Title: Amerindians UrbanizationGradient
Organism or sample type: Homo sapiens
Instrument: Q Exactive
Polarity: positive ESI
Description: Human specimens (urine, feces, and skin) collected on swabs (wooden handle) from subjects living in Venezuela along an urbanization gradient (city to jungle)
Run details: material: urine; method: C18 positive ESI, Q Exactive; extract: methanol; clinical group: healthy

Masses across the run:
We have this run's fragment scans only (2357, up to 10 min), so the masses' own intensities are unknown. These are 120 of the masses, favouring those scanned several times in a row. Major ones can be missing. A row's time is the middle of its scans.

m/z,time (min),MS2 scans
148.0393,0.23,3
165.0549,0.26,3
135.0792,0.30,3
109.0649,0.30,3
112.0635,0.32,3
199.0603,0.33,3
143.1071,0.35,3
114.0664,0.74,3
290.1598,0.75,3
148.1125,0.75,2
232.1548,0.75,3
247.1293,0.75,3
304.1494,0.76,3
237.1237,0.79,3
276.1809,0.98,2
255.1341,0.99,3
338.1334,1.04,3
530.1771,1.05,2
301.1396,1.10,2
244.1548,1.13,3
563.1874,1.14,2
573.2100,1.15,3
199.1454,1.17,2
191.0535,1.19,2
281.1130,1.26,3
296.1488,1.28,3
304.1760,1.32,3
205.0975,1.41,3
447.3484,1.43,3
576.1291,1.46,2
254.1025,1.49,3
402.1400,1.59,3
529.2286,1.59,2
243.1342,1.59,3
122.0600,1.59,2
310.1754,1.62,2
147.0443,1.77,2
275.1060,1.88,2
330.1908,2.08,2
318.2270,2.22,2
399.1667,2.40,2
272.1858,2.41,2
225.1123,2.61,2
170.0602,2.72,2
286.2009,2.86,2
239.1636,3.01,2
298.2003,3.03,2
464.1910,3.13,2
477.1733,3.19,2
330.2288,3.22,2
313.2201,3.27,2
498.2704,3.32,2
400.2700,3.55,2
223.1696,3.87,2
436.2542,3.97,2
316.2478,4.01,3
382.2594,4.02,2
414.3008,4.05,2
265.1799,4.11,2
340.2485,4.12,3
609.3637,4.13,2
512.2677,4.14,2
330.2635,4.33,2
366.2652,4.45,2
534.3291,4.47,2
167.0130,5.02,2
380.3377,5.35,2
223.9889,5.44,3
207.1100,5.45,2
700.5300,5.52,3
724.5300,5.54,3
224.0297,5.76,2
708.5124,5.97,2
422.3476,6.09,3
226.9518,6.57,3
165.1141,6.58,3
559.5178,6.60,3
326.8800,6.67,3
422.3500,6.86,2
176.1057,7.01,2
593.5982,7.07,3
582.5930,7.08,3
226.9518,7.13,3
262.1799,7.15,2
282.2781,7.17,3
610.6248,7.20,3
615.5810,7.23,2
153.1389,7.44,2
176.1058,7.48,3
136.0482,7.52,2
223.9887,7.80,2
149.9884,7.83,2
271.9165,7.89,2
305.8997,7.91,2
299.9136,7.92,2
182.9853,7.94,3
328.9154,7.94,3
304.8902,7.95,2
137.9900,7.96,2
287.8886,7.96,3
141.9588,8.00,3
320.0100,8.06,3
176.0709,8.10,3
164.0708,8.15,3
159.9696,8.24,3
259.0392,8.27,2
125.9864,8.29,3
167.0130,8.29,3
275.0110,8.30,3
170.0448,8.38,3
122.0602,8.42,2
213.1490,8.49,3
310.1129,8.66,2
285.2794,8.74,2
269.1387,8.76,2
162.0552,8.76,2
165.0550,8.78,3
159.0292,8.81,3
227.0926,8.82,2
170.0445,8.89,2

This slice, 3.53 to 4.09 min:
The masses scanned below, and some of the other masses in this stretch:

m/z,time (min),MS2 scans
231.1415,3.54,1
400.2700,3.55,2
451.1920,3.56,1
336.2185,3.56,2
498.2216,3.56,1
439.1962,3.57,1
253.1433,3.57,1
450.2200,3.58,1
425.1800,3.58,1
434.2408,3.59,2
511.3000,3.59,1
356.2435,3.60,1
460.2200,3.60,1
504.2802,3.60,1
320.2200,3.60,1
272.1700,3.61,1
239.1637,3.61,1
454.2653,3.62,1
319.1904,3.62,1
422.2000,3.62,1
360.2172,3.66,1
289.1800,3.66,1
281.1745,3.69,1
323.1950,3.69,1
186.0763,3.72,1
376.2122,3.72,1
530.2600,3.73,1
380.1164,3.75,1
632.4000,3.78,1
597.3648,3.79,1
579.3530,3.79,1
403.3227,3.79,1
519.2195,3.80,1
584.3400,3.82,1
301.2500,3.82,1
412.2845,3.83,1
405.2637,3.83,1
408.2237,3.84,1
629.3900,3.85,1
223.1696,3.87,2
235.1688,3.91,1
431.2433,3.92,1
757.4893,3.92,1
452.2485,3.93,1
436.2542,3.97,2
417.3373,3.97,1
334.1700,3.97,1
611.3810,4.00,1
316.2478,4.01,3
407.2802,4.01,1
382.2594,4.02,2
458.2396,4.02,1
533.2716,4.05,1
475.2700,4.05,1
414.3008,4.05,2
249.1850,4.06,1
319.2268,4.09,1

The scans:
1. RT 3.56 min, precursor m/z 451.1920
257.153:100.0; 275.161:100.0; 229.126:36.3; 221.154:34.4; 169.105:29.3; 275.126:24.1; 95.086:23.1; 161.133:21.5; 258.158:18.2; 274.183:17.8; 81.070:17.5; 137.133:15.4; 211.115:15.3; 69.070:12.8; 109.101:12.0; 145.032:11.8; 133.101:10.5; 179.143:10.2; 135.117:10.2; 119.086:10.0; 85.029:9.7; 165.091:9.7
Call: Ion C21H32NaO9+, likely [M+Na]+ of C21H32O9; structure open. A better scan would help confirm this. (p = 0.77).
Peak assignments: 69.070 C5H9+ | 81.070 C6H9+ | 85.029 C4H5O2+ | 95.086 C7H11+ | 109.101 C8H13+ | 119.086 C9H11+ | 133.101 C10H13+ | 135.117 C10H15+ | 137.133 C10H17+ | 161.133 C12H17+ | 165.091 C10H13O2+ | 179.143 C12H19O+ | 221.154 C14H21O2+ | 257.153 C17H21O2+ | 275.126 C14H20NaO4+ loss of C7H12O5 | 275.161 C15H24NaO3+ loss of C6H8O6

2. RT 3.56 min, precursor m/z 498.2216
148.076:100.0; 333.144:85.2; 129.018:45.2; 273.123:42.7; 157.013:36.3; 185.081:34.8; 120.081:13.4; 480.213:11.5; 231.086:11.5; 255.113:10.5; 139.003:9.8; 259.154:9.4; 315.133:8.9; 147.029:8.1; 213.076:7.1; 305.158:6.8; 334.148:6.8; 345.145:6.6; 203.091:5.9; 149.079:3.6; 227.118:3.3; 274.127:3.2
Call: Tentative composition C26H32N3O7+. A better scan would help confirm this. (p = 0.68).
Peak assignments: 120.081 C8H10N+ | 129.018 C5H5O4+ | 147.029 C5H7O5+ | 148.076 C9H10NO+ | 157.013 C6H5O5+ | 185.081 C9H13O4+ | 203.091 C9H15O5+ | 213.076 C10H13O5+ | 231.086 C10H15O6+ | 255.113 C15H15N2O2+ | 259.154 C13H23O5+ | 273.123 C15H17N2O3+ | 315.133 C17H19N2O4+ loss of C9H13NO3 | 333.144 C17H21N2O5+ loss of C9H11NO2 | 345.145 C18H21N2O5+ loss of C8H11NO2 | 480.213 C26H30N3O6+ loss of H2O

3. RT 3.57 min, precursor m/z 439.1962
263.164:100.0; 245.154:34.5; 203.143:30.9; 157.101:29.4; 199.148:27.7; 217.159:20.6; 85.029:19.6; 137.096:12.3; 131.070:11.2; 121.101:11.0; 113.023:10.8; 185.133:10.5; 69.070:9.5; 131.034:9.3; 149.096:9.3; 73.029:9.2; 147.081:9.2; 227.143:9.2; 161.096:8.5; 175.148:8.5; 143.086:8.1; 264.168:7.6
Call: Ion C20H32NaO9+, likely [M+Na]+ of C20H32O9; structure open. A better scan would help confirm this. (p = 0.75).
Peak assignments: 69.070 C5H9+ | 73.029 C3H5O2+ | 85.029 C4H5O2+ | 113.023 C5H5O3+ | 121.101 C9H13+ | 131.034 C5H7O4+ | 131.070 C6H11O3+ | 137.096 C9H13O+ | 143.086 C11H11+ | 147.081 C10H11O+ | 149.096 C10H13O+ | 157.101 C12H13+ | 161.096 C11H13O+ | 175.148 C13H19+ | 185.133 C14H17+ | 199.148 C15H19+ | 203.143 C14H19O+ | 217.159 C15H21O+ | 227.143 C16H19O+ | 245.154 C16H21O2+ | 263.164 C16H23O3+ loss of C4H9NaO6

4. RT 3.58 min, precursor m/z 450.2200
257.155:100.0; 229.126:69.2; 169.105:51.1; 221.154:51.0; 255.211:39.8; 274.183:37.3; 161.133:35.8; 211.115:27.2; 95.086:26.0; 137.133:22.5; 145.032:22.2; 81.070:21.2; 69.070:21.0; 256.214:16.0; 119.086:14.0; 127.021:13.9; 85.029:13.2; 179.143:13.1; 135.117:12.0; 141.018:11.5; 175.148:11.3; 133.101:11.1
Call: Fragments with one fitting formula: 161.133 C12H17+, 137.133 C10H17+, 135.117 C10H15+, 133.101 C10H13+, 119.086 C9H11+, 95.086 C7H11+, 85.029 C4H5O2+, 81.070 C6H9+, 69.070 C5H9+.

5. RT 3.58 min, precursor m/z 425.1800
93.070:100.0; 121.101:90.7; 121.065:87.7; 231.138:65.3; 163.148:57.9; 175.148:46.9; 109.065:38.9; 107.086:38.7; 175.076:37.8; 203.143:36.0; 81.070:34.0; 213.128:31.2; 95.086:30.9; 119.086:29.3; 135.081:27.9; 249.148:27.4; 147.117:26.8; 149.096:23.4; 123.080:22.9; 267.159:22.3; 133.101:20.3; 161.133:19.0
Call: Mass differences fit C6H8O6 to 249.148. Fragments with one fitting formula: 163.148 C12H19+, 161.133 C12H17+, 149.096 C10H13O+, 147.117 C11H15+, 135.081 C9H11O+, 133.101 C10H13+, 123.080 C8H11O+, 121.101 C9H13+, 121.065 C8H9O+, 119.086 C9H11+, 109.065 C7H9O+, 107.086 C8H11+, 95.086 C7H11+, 93.070 C7H9+, 81.070 C6H9+.

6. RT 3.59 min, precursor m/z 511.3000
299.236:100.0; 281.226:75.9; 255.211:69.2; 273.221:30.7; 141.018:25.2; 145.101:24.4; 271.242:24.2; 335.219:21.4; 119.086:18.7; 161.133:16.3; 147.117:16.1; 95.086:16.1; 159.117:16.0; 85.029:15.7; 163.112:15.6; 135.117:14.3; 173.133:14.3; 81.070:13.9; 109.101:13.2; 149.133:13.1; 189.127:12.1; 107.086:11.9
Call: Ranked ion formulas (unconfirmed): C26H43N2O8+ 0.08. Fragments with one fitting formula: 173.133 C13H17+, 163.112 C11H15O+, 161.133 C12H17+, 159.117 C12H15+, 149.133 C11H17+, 147.117 C11H15+, 145.101 C11H13+, 135.117 C10H15+, 119.086 C9H11+, 109.101 C8H13+, 107.086 C8H11+, 95.086 C7H11+, 85.029 C4H5O2+, 81.070 C6H9+.

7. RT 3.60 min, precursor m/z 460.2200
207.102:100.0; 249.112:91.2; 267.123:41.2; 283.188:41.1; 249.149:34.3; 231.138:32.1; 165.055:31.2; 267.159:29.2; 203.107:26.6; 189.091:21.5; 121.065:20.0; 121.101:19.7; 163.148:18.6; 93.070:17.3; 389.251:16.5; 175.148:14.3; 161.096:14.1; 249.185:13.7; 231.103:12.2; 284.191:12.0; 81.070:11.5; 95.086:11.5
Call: Tentative composition C21H34NO10+. A better scan would help confirm this. (p = 0.69).
Peak assignments: 81.070 C6H9+ | 93.070 C7H9+ | 95.086 C7H11+ | 121.065 C8H9O+ | 121.101 C9H13+ | 161.096 C11H13O+ | 163.148 C12H19+ | 165.055 C9H9O3+ | 175.148 C13H19+ | 189.091 C12H13O2+ | 203.107 C13H15O2+ | 207.102 C12H15O3+ | 231.103 C14H15O3+ | 231.138 C15H19O2+ | 249.112 C14H17O4+ | 249.149 C15H21O3+ | 249.185 C16H25O2+ | 267.123 C14H19O5+ loss of C7H15NO5 | 267.159 C15H23O4+ loss of C6H11NO6

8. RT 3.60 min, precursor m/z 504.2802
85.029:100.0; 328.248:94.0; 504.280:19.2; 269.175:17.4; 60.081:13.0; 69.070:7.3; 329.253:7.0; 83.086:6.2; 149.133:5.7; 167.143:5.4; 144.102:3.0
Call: Tentative composition C24H42NO10+. A better scan would help confirm this. (p = 0.78).
Peak assignments: 60.081 C3H10N+ | 69.070 C5H9+ | 83.086 C6H11+ | 85.029 C4H5O2+ | 149.133 C11H17+ | 167.143 C11H19O+ | 269.175 C15H25O4+ | 328.248 C18H34NO4+ loss of C6H8O6 | 504.280 precursor

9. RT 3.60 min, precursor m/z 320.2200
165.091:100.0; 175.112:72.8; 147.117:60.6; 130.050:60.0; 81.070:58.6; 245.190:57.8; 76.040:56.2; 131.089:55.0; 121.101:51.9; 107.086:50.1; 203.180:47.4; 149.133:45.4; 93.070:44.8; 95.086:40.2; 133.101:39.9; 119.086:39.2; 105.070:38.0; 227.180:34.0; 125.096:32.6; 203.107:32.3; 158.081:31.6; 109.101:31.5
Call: Fragments with one fitting formula: 158.081 C7H12NO3+, 149.133 C11H17+, 130.050 C5H8NO3+, 125.096 C8H13O+, 121.101 C9H13+, 119.086 C9H11+, 109.101 C8H13+, 107.086 C8H11+, 105.070 C8H9+, 95.086 C7H11+, 93.070 C7H9+, 81.070 C6H9+, 76.040 C2H6NO2+.

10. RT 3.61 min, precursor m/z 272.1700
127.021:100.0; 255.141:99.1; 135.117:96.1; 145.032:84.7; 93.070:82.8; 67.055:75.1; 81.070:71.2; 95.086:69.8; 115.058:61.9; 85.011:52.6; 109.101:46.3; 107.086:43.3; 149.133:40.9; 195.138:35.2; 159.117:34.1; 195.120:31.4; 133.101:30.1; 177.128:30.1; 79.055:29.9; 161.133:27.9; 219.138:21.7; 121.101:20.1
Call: Fragments with one fitting formula: 149.133 C11H17+, 81.070 C6H9+, 79.055 C6H7+, 67.055 C5H7+.

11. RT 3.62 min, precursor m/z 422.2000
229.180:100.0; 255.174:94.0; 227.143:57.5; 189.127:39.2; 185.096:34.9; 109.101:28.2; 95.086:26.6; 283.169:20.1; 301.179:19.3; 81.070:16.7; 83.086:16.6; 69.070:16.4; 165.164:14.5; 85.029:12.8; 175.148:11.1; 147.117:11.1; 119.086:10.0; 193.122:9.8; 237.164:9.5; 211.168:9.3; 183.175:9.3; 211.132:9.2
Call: Tentative composition C22H32NO5S+. (p = 0.72).
Peak assignments: 69.070 C5H9+ | 81.070 C6H9+ | 83.086 C6H11+ | 85.029 C4H5O2+ | 95.086 C7H11+ | 109.101 C8H13+ | 119.086 C9H11+ | 147.117 C11H15+ | 165.164 C12H21+ | 175.148 C13H19+ | 183.175 C12H23O+ | 185.096 C13H13O+ | 189.127 C13H17O+ | 193.122 C12H17O2+ | 211.132 C12H19O3+ | 227.143 C16H19O+ loss of C6H13NO4S | 229.180 C13H25O3+ loss of C9H7NO2S | 237.164 C18H21+ loss of C4H11NO5S | 255.174 C18H23O+ loss of C4H9NO4S | 283.169 C19H23O2+ loss of C3H9NO3S | 301.179 C19H25O3+ loss of C3H7NO2S

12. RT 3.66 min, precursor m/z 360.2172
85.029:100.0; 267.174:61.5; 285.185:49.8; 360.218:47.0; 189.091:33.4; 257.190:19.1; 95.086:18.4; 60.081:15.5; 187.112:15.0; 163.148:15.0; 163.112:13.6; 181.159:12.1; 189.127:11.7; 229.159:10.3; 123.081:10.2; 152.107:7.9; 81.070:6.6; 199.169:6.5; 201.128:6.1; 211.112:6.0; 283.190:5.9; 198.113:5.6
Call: Ion formula C21H30NO4+; adduct and structure open. (p = 0.97).
Peak assignments: 60.081 C3H10N+ | 81.070 C6H9+ | 85.029 C4H5O2+ | 95.086 C7H11+ | 123.081 C8H11O+ | 152.107 C9H14NO+ | 163.112 C11H15O+ loss of C10H15NO3 | 163.148 C12H19+ loss of C9H11NO4 | 181.159 C12H21O+ loss of C9H9NO3 | 187.112 C13H15O+ loss of C8H15NO3 | 189.091 C12H13O2+ loss of C9H17NO2 | 189.127 C13H17O+ loss of C8H13NO3 | 198.113 C10H16NO3+ loss of C11H14O | 199.169 C12H23O2+ loss of C9H7NO2 | 201.128 C14H17O+ loss of C7H13NO3 | 211.112 C15H15O+ loss of C6H15NO3 | 229.159 C16H21O+ loss of C5H9NO3 | 257.190 C18H25O+ loss of C3H5NO3 | 267.174 C19H23O+ loss of C2H7NO3 | 283.190 C16H27O4+ loss of C5H3N | 285.185 C19H25O2+ loss of C2H5NO2 | 360.218 precursor

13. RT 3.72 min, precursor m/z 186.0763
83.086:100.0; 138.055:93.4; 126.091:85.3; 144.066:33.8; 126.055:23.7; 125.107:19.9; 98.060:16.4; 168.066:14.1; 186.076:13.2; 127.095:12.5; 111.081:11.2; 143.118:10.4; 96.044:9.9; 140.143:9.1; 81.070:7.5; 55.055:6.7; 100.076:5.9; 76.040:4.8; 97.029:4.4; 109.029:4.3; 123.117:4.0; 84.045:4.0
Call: Ion formula C8H12NO4+; adduct and structure open. (p = 1.00).
Peak assignments: 55.055 C4H7+ loss of C4H5NO4 | 76.040 C2H6NO2+ loss of C6H6O2 | 81.070 C6H9+ loss of C2H3NO4 | 83.086 C6H11+ loss of C2HNO4 | 96.044 C5H6NO+ loss of C3H6O3 | 97.029 C5H5O2+ loss of C3H7NO2 | 98.060 C5H8NO+ loss of C3H4O3 | 100.076 C5H10NO+ loss of C3H2O3 | 109.029 C6H5O2+ loss of C2H7NO2 | 111.081 C7H11O+ loss of CHNO3 | 126.055 C6H8NO2+ loss of C2H4O2 | 138.055 C7H8NO2+ loss of CH4O2 | 144.066 C6H10NO3+ loss of C2H2O | 168.066 C8H10NO3+ loss of H2O | 186.076 precursor

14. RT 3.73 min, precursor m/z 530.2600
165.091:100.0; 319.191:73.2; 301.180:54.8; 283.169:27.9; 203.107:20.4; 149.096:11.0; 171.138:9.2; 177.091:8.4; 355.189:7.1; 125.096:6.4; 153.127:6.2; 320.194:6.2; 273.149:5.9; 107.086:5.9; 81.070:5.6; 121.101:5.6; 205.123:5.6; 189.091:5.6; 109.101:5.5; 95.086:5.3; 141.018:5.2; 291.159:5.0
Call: Ion C25H40NO11+, likely [M+NH4]+ of C25H36O11; structure open. (p = 0.98).
Peak assignments: 81.070 C6H9+ | 95.086 C7H11+ | 107.086 C8H11+ | 109.101 C8H13+ | 121.101 C9H13+ | 125.096 C8H13O+ | 141.018 C6H5O4+ | 149.096 C10H13O+ | 153.127 C10H17O+ | 165.091 C10H13O2+ | 171.138 C10H19O2+ | 177.091 C11H13O2+ | 189.091 C12H13O2+ | 203.107 C13H15O2+ | 205.123 C13H17O2+ | 273.149 C17H21O3+ | 283.169 C19H23O2+ | 291.159 C17H23O4+ | 301.180 C19H25O3+ | 319.191 C19H27O4+

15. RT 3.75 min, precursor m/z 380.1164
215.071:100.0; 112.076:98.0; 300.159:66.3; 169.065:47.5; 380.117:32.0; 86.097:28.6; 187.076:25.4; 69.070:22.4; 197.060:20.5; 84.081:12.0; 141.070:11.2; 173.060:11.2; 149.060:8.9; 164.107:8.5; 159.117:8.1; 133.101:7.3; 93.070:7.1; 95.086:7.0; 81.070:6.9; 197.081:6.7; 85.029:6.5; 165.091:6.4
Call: Ion C18H22NO6S+, likely [M+H]+ of C18H21NO6S; structure open. (p = 0.70).
Peak assignments: 69.070 C5H9+ | 81.070 C6H9+ | 84.081 C5H10N+ | 85.029 C4H5O2+ | 86.097 C5H12N+ | 93.070 C7H9+ | 95.086 C7H11+ | 112.076 C6H10NO+ | 133.101 C10H13+ | 141.070 C11H9+ | 149.060 C9H9O2+ | 159.117 C12H15+ | 164.107 C10H14NO+ | 165.091 C10H13O2+ | 169.065 C12H9O+ | 173.060 C11H9O2+ | 187.076 C12H11O2+ loss of C6H11NO4S | 197.060 C13H9O2+ loss of C5H13NO4S | 197.081 C10H13O4+ loss of C8H9NO2S | 215.071 C13H11O3+ loss of C5H11NO3S | 300.159 C18H22NO3+ loss of SO3 | 380.117 precursor
Structure candidates for C18H21NO6S [M+H]+, most likely first: O=C(C=CC=CC=Cc1ccc(OS(=O)(=O)O)c(O)c1)N1CCCCC1 (in silico), p=0.05 | O=C(C=CC=CC=Cc1ccc(O)c(OS(=O)(=O)O)c1)N1CCCCC1 (in silico), p=0.05 | not listed, p=0.90

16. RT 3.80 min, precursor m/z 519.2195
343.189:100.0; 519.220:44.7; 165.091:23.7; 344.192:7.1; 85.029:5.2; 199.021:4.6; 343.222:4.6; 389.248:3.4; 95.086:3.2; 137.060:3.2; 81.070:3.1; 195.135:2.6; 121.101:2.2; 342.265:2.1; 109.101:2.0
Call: Ion C25H36NaO10+, likely [M+Na]+ of C25H36O10; structure open. (p = 0.96).
Peak assignments: 85.029 C4H5O2+ | 165.091 C10H13O2+ | 199.021 C6H8NaO6+ | 343.189 C19H28NaO4+ loss of C6H8O6 | 519.220 precursor
Structure candidates for C25H36O10 [M+Na]+, most likely first: alpha-CMBHC glucuronide, Cc1c(C)c2c(c(C)c1OC1OC(C(=O)O)C(O)C(O)C1O)CCC(C)(CCCC(C)C(=O)O)O2, p=0.10 | not listed, p=0.90

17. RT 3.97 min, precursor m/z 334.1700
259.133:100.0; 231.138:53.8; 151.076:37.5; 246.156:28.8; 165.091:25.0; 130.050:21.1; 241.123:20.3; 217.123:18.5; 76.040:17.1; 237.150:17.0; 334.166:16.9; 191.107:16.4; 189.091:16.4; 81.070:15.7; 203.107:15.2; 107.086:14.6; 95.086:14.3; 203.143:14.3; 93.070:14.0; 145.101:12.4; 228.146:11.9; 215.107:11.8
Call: Tentative composition C15H28NO5S+. A better scan would help confirm this. (p = 0.72).
Peak assignments: 76.040 C2H6NO2+ | 81.070 C6H9+ | 93.070 C7H9+ | 95.086 C7H11+ | 107.086 C8H11+ | 130.050 C5H8NO3+ | 145.101 C11H13+ | 151.076 C9H11O2+ | 165.091 C10H13O2+ | 189.091 C12H13O2+ | 191.107 C12H15O2+ | 203.107 C13H15O2+ | 203.143 C14H19O+ | 215.107 C14H15O2+ | 217.123 C14H17O2+ | 231.138 C15H19O2+ | 334.166 precursor

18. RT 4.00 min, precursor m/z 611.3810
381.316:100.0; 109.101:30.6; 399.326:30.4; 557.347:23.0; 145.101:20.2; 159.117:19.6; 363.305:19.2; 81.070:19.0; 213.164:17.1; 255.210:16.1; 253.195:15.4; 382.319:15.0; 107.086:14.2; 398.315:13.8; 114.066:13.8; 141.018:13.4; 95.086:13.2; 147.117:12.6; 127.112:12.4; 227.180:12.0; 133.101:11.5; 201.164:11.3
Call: Ion formula C33H55O10+; adduct and structure open. (p = 0.93).
Peak assignments: 81.070 C6H9+ | 95.086 C7H11+ | 107.086 C8H11+ | 109.101 C8H13+ | 127.112 C8H15O+ | 133.101 C10H13+ | 141.018 C6H5O4+ | 145.101 C11H13+ | 147.117 C11H15+ | 159.117 C12H15+ | 201.164 C15H21+ | 213.164 C16H21+ | 227.180 C17H23+ | 253.195 C19H25+ | 255.210 C19H27+ | 381.316 C27H41O+ | 399.326 C27H43O2+ | 557.347 C33H49O7+ loss of 3 H2O

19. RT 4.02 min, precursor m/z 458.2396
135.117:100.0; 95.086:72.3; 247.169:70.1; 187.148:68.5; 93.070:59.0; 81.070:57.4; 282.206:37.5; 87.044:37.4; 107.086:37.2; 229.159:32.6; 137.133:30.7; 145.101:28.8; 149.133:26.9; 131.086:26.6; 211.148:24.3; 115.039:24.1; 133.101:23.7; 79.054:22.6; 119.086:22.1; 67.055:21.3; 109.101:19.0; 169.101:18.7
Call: Tentative composition C22H36NO9+. (p = 0.63).
Peak assignments: 67.055 C5H7+ | 79.054 C6H7+ | 81.070 C6H9+ | 87.044 C4H7O2+ | 93.070 C7H9+ | 95.086 C7H11+ | 107.086 C8H11+ | 109.101 C8H13+ | 115.039 C5H7O3+ | 119.086 C9H11+ | 131.086 C10H11+ | 133.101 C10H13+ | 135.117 C10H15+ | 137.133 C10H17+ | 145.101 C11H13+ | 149.133 C11H17+ | 169.101 C13H13+ | 187.148 C14H19+ | 211.148 C16H19+ | 229.159 C16H21O+ | 247.169 C16H23O2+ | 282.206 C16H28NO3+ loss of C6H8O6

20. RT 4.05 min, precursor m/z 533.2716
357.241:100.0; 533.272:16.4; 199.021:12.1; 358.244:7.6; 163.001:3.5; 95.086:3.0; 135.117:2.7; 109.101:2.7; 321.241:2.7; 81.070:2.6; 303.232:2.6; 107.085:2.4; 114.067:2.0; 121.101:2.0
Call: Ion C27H42NaO9+, likely [M+Na]+ of C27H42O9; structure open. (p = 0.86). Class: Steroids and steroid derivatives.
Peak assignments: 199.021 C6H8NaO6+ | 357.241 C21H34NaO3+ loss of C6H8O6 | 533.272 precursor
Structure candidates for C27H42O9 [M+Na]+, most likely first: 17alpha-hydroxypregnanolone glucuronide, CC(=O)C1(O)CCC2C3CCC4CC(OC5OC(C(=O)O)C(O)C(O)C5O)CCC4(C)C3CCC21C, p=0.08 | CC12CCC(O)CC1CCC1C2CCC2(C)C(C(=O)COC3OC(C(=O)O)C(O)C(O)C3O)CCC12, p=0.06 | not listed, p=0.86

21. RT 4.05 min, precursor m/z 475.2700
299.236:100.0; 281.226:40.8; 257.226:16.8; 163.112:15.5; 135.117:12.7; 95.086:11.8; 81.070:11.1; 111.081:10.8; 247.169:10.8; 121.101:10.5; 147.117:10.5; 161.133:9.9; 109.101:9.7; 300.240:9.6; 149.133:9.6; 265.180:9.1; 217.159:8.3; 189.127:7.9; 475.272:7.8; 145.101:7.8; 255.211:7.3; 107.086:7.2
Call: Tentative composition C27H39O7+. Another ion of the same compound would help confirm this. (p = 0.80).
Peak assignments: 81.070 C6H9+ | 95.086 C7H11+ | 107.086 C8H11+ | 109.101 C8H13+ | 111.081 C7H11O+ | 121.101 C9H13+ | 135.117 C10H15+ | 145.101 C11H13+ | 147.117 C11H15+ | 149.133 C11H17+ | 161.133 C12H17+ | 163.112 C11H15O+ | 189.127 C13H17O+ | 217.159 C15H21O+ | 247.169 C16H23O2+ | 255.211 C19H27+ | 257.226 C19H29+ | 265.180 C16H25O3+ | 281.226 C21H29+ loss of C6H10O7 | 299.236 C21H31O+ loss of C6H8O6 | 475.272 precursor

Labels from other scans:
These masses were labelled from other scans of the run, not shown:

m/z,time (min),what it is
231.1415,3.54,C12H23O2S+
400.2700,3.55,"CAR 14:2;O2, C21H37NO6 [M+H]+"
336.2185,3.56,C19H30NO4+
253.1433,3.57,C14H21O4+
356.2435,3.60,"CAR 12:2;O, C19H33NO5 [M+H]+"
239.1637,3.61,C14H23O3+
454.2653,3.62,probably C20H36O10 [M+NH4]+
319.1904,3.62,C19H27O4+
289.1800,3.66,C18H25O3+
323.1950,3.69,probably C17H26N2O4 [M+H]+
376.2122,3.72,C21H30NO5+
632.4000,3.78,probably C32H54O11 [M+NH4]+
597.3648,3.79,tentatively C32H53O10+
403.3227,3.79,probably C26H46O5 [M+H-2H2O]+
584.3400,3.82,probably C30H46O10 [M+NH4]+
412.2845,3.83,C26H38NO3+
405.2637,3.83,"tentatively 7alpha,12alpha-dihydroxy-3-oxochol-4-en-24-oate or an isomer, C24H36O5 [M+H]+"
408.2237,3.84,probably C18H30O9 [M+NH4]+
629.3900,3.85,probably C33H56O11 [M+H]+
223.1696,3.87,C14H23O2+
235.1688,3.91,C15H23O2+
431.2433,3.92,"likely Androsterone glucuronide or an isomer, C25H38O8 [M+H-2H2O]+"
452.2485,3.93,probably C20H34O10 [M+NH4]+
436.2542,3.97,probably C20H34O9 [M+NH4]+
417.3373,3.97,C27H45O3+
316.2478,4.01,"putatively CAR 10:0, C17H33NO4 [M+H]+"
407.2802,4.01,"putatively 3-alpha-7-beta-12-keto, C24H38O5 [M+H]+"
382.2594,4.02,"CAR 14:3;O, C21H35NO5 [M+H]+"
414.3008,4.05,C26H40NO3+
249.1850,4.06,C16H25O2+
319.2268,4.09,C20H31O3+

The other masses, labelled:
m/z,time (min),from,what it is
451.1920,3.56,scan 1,probably C21H32O9 [M+Na]+
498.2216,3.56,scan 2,tentatively C26H32N3O7+
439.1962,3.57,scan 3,probably C20H32O9 [M+Na]+
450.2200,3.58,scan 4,unlabelled
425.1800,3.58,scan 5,unlabelled
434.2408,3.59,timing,probably [M+NH4]+ of the molecule that gives 439.1962 (C20H32O9)
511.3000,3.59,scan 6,unlabelled
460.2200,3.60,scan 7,tentatively C21H34NO10+
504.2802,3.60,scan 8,tentatively C24H42NO10+
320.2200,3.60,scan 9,unlabelled
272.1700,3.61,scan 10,unlabelled
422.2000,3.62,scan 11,tentatively C22H32NO5S+
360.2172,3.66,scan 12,C21H30NO4+
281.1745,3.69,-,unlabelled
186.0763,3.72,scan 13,C8H12NO4+
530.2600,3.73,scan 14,probably C25H36O11 [M+NH4]+
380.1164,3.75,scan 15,probably C18H21NO6S [M+H]+
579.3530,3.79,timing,probably [M+H-2H2O]+ of the molecule that gives 632.4000 (C32H54O11)
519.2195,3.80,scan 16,probably C25H36O10 [M+Na]+
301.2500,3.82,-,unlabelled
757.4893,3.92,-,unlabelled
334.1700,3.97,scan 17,tentatively C15H28NO5S+
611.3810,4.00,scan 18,C33H55O10+
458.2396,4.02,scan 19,tentatively C22H36NO9+
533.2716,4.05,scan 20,probably C27H42O9 [M+Na]+
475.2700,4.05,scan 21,tentatively C27H39O7+

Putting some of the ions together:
- At 3.57 min, 2 masses probably come from one molecule, C20H32O9: 439.1962 [M+Na]+ and 434.2408 [M+NH4]+.
- At 3.78 min, 2 masses probably come from one molecule, C32H54O11: 632.4000 [M+NH4]+ and 579.3530 [M+H-2H2O]+.